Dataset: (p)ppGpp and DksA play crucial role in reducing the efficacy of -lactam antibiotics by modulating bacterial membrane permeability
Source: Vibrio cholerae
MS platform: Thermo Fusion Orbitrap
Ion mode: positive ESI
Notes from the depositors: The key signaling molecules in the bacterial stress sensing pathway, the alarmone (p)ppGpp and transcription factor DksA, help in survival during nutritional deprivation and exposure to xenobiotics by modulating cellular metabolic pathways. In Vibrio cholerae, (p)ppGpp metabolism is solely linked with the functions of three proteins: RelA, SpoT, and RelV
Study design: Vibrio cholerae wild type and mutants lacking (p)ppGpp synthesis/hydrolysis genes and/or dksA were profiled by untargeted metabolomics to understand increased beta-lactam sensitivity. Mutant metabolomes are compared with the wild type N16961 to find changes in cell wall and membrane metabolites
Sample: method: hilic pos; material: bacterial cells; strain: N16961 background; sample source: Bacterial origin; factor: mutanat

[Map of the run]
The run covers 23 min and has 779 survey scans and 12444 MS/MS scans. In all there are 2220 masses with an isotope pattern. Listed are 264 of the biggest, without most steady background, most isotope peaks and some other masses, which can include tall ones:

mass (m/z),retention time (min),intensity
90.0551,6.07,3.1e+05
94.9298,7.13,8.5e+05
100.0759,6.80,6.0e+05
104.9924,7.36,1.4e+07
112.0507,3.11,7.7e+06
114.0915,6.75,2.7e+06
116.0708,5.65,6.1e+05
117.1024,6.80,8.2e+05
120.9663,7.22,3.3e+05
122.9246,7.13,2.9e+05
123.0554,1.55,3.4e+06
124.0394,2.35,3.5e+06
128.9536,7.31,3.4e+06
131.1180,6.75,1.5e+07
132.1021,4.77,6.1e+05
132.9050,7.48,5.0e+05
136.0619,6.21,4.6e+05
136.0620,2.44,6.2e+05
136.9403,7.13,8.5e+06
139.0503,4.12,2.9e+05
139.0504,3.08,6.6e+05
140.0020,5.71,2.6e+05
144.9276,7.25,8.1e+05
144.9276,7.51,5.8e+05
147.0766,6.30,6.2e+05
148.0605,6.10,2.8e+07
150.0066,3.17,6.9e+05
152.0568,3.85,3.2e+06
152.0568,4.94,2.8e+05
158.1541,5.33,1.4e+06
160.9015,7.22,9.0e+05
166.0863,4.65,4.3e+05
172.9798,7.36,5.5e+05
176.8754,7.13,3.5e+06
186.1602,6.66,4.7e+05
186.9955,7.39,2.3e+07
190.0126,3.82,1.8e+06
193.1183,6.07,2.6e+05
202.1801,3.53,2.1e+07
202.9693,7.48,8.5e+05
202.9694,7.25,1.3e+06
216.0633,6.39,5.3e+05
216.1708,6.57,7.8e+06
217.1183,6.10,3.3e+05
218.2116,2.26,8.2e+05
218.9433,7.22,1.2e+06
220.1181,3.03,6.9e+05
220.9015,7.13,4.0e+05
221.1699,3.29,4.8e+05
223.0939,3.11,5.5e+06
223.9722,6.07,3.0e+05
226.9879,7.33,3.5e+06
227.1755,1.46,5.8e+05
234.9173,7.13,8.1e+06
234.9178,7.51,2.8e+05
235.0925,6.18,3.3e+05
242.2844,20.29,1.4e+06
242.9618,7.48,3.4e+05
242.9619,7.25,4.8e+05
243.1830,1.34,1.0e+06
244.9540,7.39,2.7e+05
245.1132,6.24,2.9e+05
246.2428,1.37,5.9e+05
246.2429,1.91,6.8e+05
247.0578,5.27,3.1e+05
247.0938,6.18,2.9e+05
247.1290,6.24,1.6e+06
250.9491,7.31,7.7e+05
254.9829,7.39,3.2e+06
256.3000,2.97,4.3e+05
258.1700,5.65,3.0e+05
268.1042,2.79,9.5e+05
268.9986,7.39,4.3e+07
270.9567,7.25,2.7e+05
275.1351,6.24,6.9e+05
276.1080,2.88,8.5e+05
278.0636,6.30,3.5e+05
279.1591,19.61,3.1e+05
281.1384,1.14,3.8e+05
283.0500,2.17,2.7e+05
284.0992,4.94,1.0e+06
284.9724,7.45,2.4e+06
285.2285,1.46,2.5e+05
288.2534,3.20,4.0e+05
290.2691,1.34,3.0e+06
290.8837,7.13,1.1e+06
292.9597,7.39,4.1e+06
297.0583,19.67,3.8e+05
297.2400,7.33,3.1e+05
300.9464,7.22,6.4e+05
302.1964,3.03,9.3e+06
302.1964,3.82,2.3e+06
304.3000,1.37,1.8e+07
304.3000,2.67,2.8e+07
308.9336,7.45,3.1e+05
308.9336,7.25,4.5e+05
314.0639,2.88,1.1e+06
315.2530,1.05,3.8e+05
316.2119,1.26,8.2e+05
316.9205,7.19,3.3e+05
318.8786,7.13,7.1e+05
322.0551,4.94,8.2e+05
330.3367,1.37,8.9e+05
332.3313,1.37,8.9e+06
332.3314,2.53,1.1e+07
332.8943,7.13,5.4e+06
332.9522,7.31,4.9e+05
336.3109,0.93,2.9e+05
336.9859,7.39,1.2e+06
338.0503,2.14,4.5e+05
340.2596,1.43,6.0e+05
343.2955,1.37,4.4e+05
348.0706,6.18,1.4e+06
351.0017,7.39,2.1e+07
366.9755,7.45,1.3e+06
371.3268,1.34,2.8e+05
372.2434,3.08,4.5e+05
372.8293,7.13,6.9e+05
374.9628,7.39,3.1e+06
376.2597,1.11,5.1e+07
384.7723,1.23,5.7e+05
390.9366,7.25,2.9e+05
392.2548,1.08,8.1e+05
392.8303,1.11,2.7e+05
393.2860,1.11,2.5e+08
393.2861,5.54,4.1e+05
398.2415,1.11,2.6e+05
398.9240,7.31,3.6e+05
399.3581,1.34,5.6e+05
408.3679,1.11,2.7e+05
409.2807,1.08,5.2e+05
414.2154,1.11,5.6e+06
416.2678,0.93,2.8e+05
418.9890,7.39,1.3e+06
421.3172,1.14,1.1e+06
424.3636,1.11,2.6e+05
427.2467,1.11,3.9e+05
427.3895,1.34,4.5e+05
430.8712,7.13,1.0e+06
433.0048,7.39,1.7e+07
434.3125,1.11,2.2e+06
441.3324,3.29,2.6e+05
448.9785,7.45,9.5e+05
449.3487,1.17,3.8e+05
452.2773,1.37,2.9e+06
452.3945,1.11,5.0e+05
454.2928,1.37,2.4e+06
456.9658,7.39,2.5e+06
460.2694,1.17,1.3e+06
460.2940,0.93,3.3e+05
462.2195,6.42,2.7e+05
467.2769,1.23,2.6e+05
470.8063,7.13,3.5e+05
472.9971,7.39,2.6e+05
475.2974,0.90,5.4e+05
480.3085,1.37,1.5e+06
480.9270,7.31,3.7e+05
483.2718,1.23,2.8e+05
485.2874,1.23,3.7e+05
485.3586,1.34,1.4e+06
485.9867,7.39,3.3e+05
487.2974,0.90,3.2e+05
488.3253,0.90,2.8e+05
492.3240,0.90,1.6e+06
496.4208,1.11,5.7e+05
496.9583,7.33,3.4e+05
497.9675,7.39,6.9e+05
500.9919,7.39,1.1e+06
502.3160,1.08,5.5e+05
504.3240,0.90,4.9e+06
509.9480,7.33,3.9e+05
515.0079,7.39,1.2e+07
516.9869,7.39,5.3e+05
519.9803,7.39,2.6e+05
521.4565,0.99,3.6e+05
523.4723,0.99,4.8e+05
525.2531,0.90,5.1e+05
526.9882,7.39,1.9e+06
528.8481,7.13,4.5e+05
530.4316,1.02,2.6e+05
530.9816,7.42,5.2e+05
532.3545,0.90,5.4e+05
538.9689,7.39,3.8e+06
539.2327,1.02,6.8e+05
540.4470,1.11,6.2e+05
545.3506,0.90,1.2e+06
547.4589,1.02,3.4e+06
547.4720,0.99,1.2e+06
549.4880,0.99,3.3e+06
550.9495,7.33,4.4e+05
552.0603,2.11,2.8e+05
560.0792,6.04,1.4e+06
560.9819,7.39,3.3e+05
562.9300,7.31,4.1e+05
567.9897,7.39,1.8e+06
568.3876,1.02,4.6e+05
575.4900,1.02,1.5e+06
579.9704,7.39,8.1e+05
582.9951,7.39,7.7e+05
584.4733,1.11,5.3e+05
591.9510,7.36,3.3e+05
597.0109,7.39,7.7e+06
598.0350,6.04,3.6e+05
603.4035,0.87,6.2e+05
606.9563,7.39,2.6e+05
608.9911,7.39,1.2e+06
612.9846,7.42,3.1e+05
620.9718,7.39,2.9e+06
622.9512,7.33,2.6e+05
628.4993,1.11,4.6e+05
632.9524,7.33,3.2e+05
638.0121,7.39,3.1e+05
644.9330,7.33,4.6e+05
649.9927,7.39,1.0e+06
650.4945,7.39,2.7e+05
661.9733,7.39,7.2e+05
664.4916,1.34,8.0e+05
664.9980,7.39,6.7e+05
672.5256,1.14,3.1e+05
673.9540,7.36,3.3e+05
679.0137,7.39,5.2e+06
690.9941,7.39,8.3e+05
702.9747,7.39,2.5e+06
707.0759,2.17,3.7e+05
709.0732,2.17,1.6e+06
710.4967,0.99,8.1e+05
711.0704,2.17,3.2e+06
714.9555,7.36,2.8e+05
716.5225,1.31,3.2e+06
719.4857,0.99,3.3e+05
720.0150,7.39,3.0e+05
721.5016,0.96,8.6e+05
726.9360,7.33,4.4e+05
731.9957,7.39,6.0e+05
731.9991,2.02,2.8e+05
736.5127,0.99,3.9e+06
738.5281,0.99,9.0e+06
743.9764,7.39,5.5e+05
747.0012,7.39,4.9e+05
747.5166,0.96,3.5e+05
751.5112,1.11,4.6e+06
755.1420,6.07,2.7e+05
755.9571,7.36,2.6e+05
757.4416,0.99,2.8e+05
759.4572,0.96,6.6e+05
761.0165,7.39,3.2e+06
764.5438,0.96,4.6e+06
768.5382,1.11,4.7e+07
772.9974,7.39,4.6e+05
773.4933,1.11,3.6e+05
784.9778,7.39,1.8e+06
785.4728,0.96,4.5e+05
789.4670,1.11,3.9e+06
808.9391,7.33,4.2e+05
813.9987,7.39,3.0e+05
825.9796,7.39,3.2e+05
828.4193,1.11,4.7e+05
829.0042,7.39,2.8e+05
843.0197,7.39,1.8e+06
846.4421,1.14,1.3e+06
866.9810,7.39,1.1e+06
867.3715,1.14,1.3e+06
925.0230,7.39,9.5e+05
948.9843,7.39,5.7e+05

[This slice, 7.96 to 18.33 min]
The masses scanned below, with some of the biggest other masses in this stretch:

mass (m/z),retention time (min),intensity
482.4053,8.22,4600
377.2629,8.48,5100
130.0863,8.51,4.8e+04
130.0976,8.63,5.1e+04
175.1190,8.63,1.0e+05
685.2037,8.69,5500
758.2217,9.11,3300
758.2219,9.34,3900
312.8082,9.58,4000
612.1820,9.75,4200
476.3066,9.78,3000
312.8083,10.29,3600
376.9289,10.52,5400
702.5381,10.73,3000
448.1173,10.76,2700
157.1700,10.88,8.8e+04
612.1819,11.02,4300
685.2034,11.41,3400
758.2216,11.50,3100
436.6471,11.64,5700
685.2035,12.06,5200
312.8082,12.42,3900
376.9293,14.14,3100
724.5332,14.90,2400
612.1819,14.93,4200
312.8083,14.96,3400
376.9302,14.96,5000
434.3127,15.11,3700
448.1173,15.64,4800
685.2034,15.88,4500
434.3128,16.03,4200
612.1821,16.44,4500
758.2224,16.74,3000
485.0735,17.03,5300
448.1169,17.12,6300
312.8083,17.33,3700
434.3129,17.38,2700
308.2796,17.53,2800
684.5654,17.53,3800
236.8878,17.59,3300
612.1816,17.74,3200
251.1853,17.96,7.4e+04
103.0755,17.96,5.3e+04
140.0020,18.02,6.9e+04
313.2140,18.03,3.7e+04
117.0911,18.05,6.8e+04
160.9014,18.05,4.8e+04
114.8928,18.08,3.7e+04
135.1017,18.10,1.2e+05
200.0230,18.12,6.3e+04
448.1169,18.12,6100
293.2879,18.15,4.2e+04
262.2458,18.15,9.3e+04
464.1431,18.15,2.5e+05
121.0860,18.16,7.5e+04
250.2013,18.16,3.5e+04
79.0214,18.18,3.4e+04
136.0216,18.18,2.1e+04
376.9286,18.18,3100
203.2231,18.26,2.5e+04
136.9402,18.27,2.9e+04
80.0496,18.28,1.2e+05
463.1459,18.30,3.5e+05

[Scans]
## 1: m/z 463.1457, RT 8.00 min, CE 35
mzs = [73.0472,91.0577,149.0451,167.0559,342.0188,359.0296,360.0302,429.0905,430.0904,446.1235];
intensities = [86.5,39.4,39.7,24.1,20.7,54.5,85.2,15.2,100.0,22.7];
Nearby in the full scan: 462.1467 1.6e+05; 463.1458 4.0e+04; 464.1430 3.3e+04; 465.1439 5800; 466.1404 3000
Likely siloxane background ion. Estimated probability 0.95.

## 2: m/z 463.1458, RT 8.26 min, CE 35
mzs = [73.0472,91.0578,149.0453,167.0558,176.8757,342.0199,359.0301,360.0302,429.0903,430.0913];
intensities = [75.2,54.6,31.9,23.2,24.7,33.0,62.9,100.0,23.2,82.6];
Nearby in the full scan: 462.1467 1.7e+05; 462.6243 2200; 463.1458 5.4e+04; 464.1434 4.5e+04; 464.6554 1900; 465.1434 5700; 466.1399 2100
Likely siloxane background ion. Estimated probability 0.95.

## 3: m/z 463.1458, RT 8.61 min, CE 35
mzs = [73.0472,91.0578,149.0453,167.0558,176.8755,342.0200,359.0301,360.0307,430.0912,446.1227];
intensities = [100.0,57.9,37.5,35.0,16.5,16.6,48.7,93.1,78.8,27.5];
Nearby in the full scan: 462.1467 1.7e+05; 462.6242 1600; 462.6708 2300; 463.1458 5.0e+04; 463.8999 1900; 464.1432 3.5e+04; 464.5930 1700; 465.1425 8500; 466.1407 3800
Likely siloxane background ion. Estimated probability 0.95.

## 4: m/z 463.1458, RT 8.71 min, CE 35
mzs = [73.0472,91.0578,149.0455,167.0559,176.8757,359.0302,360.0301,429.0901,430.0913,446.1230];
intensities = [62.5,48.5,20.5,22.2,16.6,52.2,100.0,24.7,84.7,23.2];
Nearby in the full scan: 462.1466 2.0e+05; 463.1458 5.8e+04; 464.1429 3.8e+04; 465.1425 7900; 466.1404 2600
Likely siloxane background ion. Estimated probability 0.95.

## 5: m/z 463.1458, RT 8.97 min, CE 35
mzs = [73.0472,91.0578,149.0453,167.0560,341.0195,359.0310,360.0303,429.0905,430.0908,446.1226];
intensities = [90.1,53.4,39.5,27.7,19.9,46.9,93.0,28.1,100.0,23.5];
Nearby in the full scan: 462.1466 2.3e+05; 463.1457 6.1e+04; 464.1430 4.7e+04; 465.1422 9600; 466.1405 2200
Likely siloxane background ion. Estimated probability 0.95.

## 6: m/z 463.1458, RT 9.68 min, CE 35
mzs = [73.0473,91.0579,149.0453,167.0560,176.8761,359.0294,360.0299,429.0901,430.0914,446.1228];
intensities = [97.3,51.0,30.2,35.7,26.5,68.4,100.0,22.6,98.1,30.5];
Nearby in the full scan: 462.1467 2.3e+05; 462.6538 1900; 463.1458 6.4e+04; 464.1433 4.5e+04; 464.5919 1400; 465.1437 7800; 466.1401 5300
Likely siloxane background ion. Estimated probability 0.95.

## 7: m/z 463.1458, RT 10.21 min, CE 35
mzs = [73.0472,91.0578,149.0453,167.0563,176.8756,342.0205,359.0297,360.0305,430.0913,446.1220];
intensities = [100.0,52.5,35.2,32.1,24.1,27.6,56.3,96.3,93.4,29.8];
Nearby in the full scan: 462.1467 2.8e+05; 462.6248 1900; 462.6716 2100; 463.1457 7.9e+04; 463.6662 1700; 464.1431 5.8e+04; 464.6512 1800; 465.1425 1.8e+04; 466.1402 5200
Likely siloxane background ion. Estimated probability 0.95.

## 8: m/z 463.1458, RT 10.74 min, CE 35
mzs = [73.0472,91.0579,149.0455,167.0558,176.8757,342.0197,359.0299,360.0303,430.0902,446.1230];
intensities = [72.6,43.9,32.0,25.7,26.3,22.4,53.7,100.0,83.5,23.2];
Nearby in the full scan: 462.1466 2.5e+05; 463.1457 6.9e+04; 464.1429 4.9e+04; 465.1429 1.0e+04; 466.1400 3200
Likely siloxane background ion. Estimated probability 0.95.

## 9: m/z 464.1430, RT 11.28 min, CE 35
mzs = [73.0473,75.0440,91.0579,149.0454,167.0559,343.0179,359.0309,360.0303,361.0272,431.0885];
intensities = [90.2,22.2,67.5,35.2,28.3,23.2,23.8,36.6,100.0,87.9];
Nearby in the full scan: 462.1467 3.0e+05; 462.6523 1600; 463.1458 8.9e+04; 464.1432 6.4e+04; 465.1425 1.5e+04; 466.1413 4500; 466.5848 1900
No annotation.

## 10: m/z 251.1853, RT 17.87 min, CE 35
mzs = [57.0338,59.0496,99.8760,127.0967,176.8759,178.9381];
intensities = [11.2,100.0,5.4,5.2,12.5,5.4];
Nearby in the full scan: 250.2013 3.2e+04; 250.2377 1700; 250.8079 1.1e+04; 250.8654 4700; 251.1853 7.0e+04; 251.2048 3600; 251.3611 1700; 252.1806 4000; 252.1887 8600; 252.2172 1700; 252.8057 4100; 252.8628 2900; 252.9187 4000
Tentatively Tetrapropylene glycol, CC(O)COC(C)COC(C)COC(C)CO (C12H26O5, [M+H]+). Estimated probability 0.53. Likely class: Organooxygen compounds.
Ranked candidates for C12H26O5 [M+H]+:
- Tetrapropylene glycol, CC(O)COC(C)COC(C)COC(C)CO, p=0.53
- CC(O)COC(C)COCC(C)OCC(C)O, p=0.06
- 1-[2-[2-(2-hydroxypropoxy)propoxy]propoxy]propan-2-ol, CC(O)COCC(C)OCC(C)OCC(C)O, p=0.05
- CC(O)COCC(C)OC(C)COCC(C)O, p=0.05
- 3-[3-[3-(3-hydroxypropoxy)propoxy]propoxy]propan-1-ol, OCCCOCCCOCCCOCCCO, p=0.05
- none of these, p=0.26
Annotated peaks:
- 57.0338: C3H5O+
- 59.0496: C3H7O+ loss of C9H20O4

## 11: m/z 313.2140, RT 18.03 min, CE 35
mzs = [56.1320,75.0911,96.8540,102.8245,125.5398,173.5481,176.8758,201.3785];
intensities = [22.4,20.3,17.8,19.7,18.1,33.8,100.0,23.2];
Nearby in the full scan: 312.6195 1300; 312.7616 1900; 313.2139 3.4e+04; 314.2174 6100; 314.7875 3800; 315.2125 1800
Ion formula C16H34KO3+; adduct and structure open. This ion alone may not settle the call. Some main peaks are unassigned, so the spectrum may be mixed.

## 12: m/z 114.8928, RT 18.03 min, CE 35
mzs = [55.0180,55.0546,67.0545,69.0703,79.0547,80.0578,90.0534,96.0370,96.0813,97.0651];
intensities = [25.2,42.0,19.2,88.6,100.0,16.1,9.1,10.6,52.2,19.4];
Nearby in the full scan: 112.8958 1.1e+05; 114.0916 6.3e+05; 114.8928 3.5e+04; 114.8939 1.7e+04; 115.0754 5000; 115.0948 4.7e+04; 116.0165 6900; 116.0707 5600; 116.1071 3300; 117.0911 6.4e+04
Unassigned. The spectrum may be mixed.

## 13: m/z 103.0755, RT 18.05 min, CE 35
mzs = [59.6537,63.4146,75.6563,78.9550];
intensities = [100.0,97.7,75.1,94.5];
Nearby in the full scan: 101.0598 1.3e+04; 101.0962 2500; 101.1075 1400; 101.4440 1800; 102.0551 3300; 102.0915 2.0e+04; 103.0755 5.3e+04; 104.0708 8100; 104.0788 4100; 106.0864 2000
Ion formula C5H11O2+; adduct and structure open. A better scan would help confirm this. Some main peaks are unassigned, so the spectrum may be mixed.

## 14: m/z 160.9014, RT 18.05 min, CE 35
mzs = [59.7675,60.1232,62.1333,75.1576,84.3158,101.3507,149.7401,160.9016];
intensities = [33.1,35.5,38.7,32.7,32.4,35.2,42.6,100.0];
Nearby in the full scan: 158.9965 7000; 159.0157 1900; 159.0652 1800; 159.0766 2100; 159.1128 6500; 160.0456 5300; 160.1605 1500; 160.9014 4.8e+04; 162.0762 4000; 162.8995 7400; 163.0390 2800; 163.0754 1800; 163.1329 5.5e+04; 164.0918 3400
Likely inorganic or metal-containing ion. A better scan would help confirm this. Estimated probability 0.78.

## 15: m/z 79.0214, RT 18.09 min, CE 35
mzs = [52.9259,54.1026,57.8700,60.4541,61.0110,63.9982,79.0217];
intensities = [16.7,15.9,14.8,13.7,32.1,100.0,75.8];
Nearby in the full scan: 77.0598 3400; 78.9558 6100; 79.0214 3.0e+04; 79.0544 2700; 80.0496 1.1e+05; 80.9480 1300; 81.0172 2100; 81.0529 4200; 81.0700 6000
Tentatively Dimethyl sulfoxide, C[S+](C)[O-] or a related isomer (C2H6OS, [M+H]+). Estimated probability 0.65.
Ranked candidates for C2H6OS [M+H]+:
- Dimethyl sulfoxide, C[S+](C)[O-], p=0.34
- 2-Mercaptoethanol, OCCS, p=0.16
- 1-sulfanylethanol, CC(O)S, p=0.05
- CC[SH]=O, p=0.04
- none of these, p=0.41
Annotated peaks:
- 61.0110: C2H5S+ loss of H2O
- 79.0217: C2H7OS+ (precursor)

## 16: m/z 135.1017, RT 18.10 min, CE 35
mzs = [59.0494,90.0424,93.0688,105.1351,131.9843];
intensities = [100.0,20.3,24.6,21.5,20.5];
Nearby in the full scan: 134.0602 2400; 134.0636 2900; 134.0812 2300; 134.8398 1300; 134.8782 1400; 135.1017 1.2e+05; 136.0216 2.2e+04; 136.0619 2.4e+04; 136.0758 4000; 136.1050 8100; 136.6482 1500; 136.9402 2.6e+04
Ion C6H15O3+, likely [M+H]+ of C6H14O3; structure open. Estimated probability 0.83.
Ranked candidates for C6H14O3 [M+H]+:
- 1,2,6-Hexanetriol, OCCCCC(O)CO, p=0.38
- Diglyme, COCCOCCOC, p=0.15
- poly(propylene glycol) macromolecule, CC(O)COC(C)CO, p=0.08
- none of these, p=0.39
Annotated peaks:
- 59.0494: C3H7O+ loss of C3H8O2

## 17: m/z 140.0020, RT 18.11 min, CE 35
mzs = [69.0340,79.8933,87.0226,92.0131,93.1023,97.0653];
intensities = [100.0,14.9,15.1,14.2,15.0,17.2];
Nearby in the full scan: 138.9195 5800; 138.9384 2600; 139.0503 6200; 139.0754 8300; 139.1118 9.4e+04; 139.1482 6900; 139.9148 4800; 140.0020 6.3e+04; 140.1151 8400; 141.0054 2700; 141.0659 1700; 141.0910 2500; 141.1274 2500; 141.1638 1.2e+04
No confident match or formula.

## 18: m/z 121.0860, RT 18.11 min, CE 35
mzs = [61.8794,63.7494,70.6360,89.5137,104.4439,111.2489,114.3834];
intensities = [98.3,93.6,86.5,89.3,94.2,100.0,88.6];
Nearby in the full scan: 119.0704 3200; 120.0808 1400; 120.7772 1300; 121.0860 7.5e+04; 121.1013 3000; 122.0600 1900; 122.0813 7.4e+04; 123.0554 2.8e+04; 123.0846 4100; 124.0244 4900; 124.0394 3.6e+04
Tentative composition C5H13O3+. A better scan would help confirm this. Some main peaks are unassigned, so the spectrum may be mixed.

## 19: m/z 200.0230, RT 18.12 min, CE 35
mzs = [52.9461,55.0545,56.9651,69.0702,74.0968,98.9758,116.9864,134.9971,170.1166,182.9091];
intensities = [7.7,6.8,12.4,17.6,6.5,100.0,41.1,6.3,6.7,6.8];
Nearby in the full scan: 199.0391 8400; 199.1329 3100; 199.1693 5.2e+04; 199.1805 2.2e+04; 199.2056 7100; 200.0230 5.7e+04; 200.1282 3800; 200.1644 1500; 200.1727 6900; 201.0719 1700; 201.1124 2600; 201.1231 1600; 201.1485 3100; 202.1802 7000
Likely inorganic or metal-containing ion. Estimated probability 0.80.

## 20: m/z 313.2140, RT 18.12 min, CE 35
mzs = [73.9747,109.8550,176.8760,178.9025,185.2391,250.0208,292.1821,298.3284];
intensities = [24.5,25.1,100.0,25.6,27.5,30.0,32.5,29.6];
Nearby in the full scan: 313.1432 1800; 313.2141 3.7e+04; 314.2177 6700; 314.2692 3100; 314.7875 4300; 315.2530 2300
Ion formula C16H34KO3+; adduct and structure open. This ion alone may not settle the call. Some main peaks are unassigned, so the spectrum may be mixed.

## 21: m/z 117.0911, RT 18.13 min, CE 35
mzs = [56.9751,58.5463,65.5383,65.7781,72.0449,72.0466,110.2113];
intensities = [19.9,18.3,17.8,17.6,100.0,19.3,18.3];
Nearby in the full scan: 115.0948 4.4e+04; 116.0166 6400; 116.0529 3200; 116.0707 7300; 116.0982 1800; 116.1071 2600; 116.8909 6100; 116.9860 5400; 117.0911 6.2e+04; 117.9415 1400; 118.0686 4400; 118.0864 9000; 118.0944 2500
Ion C6H13O2+, likely [M+H]+ of C6H12O2; structure open. Some main peaks are unassigned, so the spectrum may be mixed.

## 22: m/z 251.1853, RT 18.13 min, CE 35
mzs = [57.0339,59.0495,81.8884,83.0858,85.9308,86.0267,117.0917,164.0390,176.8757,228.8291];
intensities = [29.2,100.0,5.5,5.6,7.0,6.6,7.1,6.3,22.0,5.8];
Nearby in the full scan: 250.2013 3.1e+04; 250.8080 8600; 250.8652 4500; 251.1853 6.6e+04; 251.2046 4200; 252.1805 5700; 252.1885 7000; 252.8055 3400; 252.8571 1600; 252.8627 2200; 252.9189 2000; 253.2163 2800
Ion C12H27O5+, likely [M+H]+ of C12H26O5; structure open. Estimated probability 0.92. Likely class: Organooxygen compounds. A better scan would help confirm this.
Ranked candidates for C12H26O5 [M+H]+:
- Tetrapropylene glycol, CC(O)COC(C)COC(C)COC(C)CO, p=0.47
- CC(O)COC(C)COCC(C)OCC(C)O, p=0.05
- 1-[2-[2-(2-hydroxypropoxy)propoxy]propoxy]propan-2-ol, CC(O)COCC(C)OCC(C)OCC(C)O, p=0.05
- CC(O)COCC(C)OC(C)COCC(C)O, p=0.04
- none of these, p=0.39
Annotated peaks:
- 57.0339: C3H5O+
- 59.0495: C3H7O+ loss of C9H20O4
- 83.0858: C6H11+
- 117.0917: C6H13O2+ loss of C6H14O3

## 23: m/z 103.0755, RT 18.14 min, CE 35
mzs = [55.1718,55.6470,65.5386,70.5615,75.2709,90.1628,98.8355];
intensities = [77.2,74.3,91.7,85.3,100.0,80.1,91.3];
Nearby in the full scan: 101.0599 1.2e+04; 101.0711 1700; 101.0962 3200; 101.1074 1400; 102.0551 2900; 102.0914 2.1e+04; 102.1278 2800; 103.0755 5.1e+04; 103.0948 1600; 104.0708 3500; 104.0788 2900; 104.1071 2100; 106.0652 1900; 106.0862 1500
Ion formula C5H11O2+; adduct and structure open. A better scan would help confirm this. Some main peaks are unassigned, so the spectrum may be mixed.

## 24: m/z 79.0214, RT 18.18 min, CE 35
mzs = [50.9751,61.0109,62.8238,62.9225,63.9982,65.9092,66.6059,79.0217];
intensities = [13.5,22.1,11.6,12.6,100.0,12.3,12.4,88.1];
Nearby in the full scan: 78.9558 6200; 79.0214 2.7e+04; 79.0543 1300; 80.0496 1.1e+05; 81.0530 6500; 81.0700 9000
Likely Dimethyl sulfoxide, C[S+](C)[O-] or a close isomer (C2H6OS, [M+H]+). Estimated probability 0.72.
Ranked candidates for C2H6OS [M+H]+:
- Dimethyl sulfoxide, C[S+](C)[O-], p=0.49
- 2-Mercaptoethanol, OCCS, p=0.13
- none of these, p=0.38
Annotated peaks:
- 61.0109: C2H5S+ loss of H2O
- 79.0217: C2H7OS+ (precursor)

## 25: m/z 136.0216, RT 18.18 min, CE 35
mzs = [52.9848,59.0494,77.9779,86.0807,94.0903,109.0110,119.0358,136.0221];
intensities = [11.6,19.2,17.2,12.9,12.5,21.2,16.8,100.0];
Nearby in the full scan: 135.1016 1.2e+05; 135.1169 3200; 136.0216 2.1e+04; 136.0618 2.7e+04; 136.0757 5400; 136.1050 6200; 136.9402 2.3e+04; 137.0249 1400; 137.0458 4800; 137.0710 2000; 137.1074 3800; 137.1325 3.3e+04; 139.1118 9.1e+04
Tentative composition C7H6NS+. The spectrum may be mixed.

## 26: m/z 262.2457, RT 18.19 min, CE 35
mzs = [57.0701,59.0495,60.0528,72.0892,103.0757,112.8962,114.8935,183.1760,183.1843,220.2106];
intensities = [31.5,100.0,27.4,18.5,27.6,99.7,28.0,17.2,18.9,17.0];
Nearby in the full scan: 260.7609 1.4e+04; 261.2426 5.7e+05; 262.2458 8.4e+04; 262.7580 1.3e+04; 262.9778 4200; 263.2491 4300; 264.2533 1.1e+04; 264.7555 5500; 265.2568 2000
Ion formula C15H33O3+; adduct and structure open. The selected precursor is its M+1 isotope peak.

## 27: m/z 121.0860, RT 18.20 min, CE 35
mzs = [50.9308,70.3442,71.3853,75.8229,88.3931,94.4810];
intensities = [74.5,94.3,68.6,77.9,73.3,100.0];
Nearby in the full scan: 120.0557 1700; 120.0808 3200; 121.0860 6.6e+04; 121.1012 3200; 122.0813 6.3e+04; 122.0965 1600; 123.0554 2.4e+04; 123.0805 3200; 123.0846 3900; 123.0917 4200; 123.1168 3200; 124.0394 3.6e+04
Ion formula C5H13O3+; adduct and structure open. This ion alone may not settle the call. Some main peaks are unassigned, so the spectrum may be mixed.

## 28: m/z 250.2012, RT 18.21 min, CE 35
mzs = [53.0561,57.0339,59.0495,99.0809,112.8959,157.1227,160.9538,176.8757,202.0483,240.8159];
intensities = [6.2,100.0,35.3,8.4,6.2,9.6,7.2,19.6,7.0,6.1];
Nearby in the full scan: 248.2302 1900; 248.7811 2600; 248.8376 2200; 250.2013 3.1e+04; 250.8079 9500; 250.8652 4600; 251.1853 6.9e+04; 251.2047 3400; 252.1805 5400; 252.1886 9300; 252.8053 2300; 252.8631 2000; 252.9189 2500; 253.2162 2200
Tentative composition C12H28NO4+. Estimated probability 0.67.
Ranked candidates for C12H24O4 [M+NH4]+:
- C=CCOCC(C)OCC(C)OCC(C)O, p=0.31
- 2-[2-(2-prop-2-enoxypropoxy)propoxy]propan-1-ol, C=CCOC(C)COC(C)COC(C)CO, p=0.05
- none of these, p=0.64
Annotated peaks:
- 57.0339: C3H5O+
- 59.0495: C3H7O+ loss of C9H21NO3
- 99.0809: C6H11O+
- 157.1227: C9H17O2+

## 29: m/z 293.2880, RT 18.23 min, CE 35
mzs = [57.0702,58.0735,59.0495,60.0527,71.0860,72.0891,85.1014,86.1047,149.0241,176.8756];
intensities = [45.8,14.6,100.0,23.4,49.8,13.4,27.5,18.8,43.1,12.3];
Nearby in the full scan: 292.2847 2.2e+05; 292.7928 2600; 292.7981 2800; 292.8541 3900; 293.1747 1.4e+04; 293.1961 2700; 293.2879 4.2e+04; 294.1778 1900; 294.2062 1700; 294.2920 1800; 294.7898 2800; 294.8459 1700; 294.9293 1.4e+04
Ion C16H38NO3+, likely [M+NH4]+ of C16H34O3; structure open. The selected precursor is its M+1 isotope peak. Estimated probability 0.89.

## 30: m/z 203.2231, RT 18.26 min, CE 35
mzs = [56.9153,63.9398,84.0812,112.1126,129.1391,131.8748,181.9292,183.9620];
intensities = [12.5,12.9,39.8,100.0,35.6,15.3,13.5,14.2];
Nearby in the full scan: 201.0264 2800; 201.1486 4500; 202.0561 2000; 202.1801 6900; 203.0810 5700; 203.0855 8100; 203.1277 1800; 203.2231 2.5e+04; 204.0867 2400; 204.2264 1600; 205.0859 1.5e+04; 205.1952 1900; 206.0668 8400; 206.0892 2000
Ion formula C10H27N4+; adduct and structure open. Some main peaks are unassigned, so the spectrum may be mixed.

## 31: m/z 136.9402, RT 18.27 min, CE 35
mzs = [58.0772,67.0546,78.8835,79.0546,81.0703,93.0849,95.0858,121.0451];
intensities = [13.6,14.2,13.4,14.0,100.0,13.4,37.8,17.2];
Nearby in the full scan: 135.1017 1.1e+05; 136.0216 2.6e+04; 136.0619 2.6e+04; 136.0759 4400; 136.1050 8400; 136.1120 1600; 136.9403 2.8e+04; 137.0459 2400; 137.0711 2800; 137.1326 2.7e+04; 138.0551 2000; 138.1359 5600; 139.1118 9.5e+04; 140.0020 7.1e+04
Not annotated. The spectrum may be mixed.

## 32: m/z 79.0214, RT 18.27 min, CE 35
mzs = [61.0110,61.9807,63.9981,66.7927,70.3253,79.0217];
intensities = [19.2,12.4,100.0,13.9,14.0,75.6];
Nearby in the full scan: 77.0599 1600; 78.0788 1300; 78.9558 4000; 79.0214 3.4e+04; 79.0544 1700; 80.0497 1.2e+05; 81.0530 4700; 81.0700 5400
Ion C2H7OS+, likely [M+H]+ of C2H6OS; structure open. Estimated probability 0.77.
Ranked candidates for C2H6OS [M+H]+:
- Dimethyl sulfoxide, C[S+](C)[O-], p=0.10
- 2-Mercaptoethanol, OCCS, p=0.03
- none of these, p=0.87
Annotated peaks:
- 61.0110: C2H5S+ loss of H2O
- 79.0217: C2H7OS+ (precursor)

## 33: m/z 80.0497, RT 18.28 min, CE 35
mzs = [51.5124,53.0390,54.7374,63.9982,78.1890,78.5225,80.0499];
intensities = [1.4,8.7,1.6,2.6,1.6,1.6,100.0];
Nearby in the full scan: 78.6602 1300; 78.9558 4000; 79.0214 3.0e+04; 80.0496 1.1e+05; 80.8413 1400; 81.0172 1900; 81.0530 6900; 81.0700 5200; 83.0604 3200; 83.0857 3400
Ion formula C5H6N+; adduct and structure open. Possibly formed in the source.

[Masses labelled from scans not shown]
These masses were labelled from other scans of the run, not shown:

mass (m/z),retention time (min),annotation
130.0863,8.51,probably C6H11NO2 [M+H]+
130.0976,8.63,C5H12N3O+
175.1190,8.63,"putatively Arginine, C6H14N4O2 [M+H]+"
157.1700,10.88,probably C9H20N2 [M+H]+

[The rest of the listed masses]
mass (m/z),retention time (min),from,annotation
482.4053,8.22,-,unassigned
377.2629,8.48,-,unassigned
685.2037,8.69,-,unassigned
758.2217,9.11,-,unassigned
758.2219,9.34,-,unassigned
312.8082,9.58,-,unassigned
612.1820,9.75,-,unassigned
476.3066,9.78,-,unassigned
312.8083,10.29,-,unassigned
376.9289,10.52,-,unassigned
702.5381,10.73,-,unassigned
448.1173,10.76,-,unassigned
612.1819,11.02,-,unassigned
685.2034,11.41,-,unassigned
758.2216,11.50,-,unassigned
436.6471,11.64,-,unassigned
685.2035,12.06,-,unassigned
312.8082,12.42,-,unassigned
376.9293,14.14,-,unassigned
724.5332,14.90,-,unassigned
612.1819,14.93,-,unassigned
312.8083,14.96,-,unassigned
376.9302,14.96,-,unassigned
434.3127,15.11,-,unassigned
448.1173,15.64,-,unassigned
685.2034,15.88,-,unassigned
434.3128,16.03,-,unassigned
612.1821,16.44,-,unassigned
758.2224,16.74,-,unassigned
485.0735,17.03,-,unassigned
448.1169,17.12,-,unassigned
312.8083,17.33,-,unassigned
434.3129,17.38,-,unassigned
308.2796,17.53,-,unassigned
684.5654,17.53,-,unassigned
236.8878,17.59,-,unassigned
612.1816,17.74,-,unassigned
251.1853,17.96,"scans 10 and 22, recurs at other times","tentatively Tetrapropylene glycol, C12H26O5 [M+H]+, usually a lab contaminant (perhaps background, or a peak's tail)"
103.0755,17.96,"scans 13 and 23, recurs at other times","probably C5H11O2+ (the spectrum may be mixed) (perhaps background, or a peak's tail)"
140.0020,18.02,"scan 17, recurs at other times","unassigned (perhaps background, or a peak's tail)"
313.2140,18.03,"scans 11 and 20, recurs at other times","probably C16H34KO3+ (the spectrum may be mixed) (perhaps background, or a peak's tail)"
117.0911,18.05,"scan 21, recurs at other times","probably C6H12O2 [M+H]+ (the spectrum may be mixed) (perhaps background, or a peak's tail)"
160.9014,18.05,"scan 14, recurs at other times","probably an inorganic or metal-containing ion (perhaps background, or a peak's tail)"
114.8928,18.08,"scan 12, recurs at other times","unassigned (perhaps background, or a peak's tail)"
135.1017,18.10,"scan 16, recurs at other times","probably C6H14O3 [M+H]+ (perhaps background, or a peak's tail)"
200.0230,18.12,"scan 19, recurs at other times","probably an inorganic or metal-containing ion (perhaps background, or a peak's tail)"
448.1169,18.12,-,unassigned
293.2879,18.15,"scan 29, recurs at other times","perhaps an isotope peak of C16H38NO3+ (perhaps background, or a peak's tail)"
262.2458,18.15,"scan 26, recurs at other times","perhaps an isotope peak of C15H33O3+ (perhaps background, or a peak's tail)"
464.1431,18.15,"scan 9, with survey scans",probably an isotope peak of 462.1469
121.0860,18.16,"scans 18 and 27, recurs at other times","tentatively C5H13O3+ (the spectrum may be mixed) (perhaps background, or a peak's tail)"
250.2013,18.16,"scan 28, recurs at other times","tentatively C12H28NO4+ (perhaps background, or a peak's tail)"
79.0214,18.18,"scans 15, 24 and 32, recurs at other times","likely Dimethyl sulfoxide or an isomer, C2H6OS [M+H]+, usually a lab contaminant (perhaps background, or a peak's tail)"
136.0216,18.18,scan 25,tentatively C7H6NS+ (the spectrum may be mixed)
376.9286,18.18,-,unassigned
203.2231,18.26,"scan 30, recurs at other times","probably C10H27N4+ (the spectrum may be mixed) (perhaps background, or a peak's tail)"
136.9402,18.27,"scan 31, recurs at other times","unassigned (perhaps background, or a peak's tail)"
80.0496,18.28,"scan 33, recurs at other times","probably C5H6N+ (perhaps background, or a peak's tail)"
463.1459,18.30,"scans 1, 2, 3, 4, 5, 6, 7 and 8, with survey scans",probably an isotope peak of 462.1469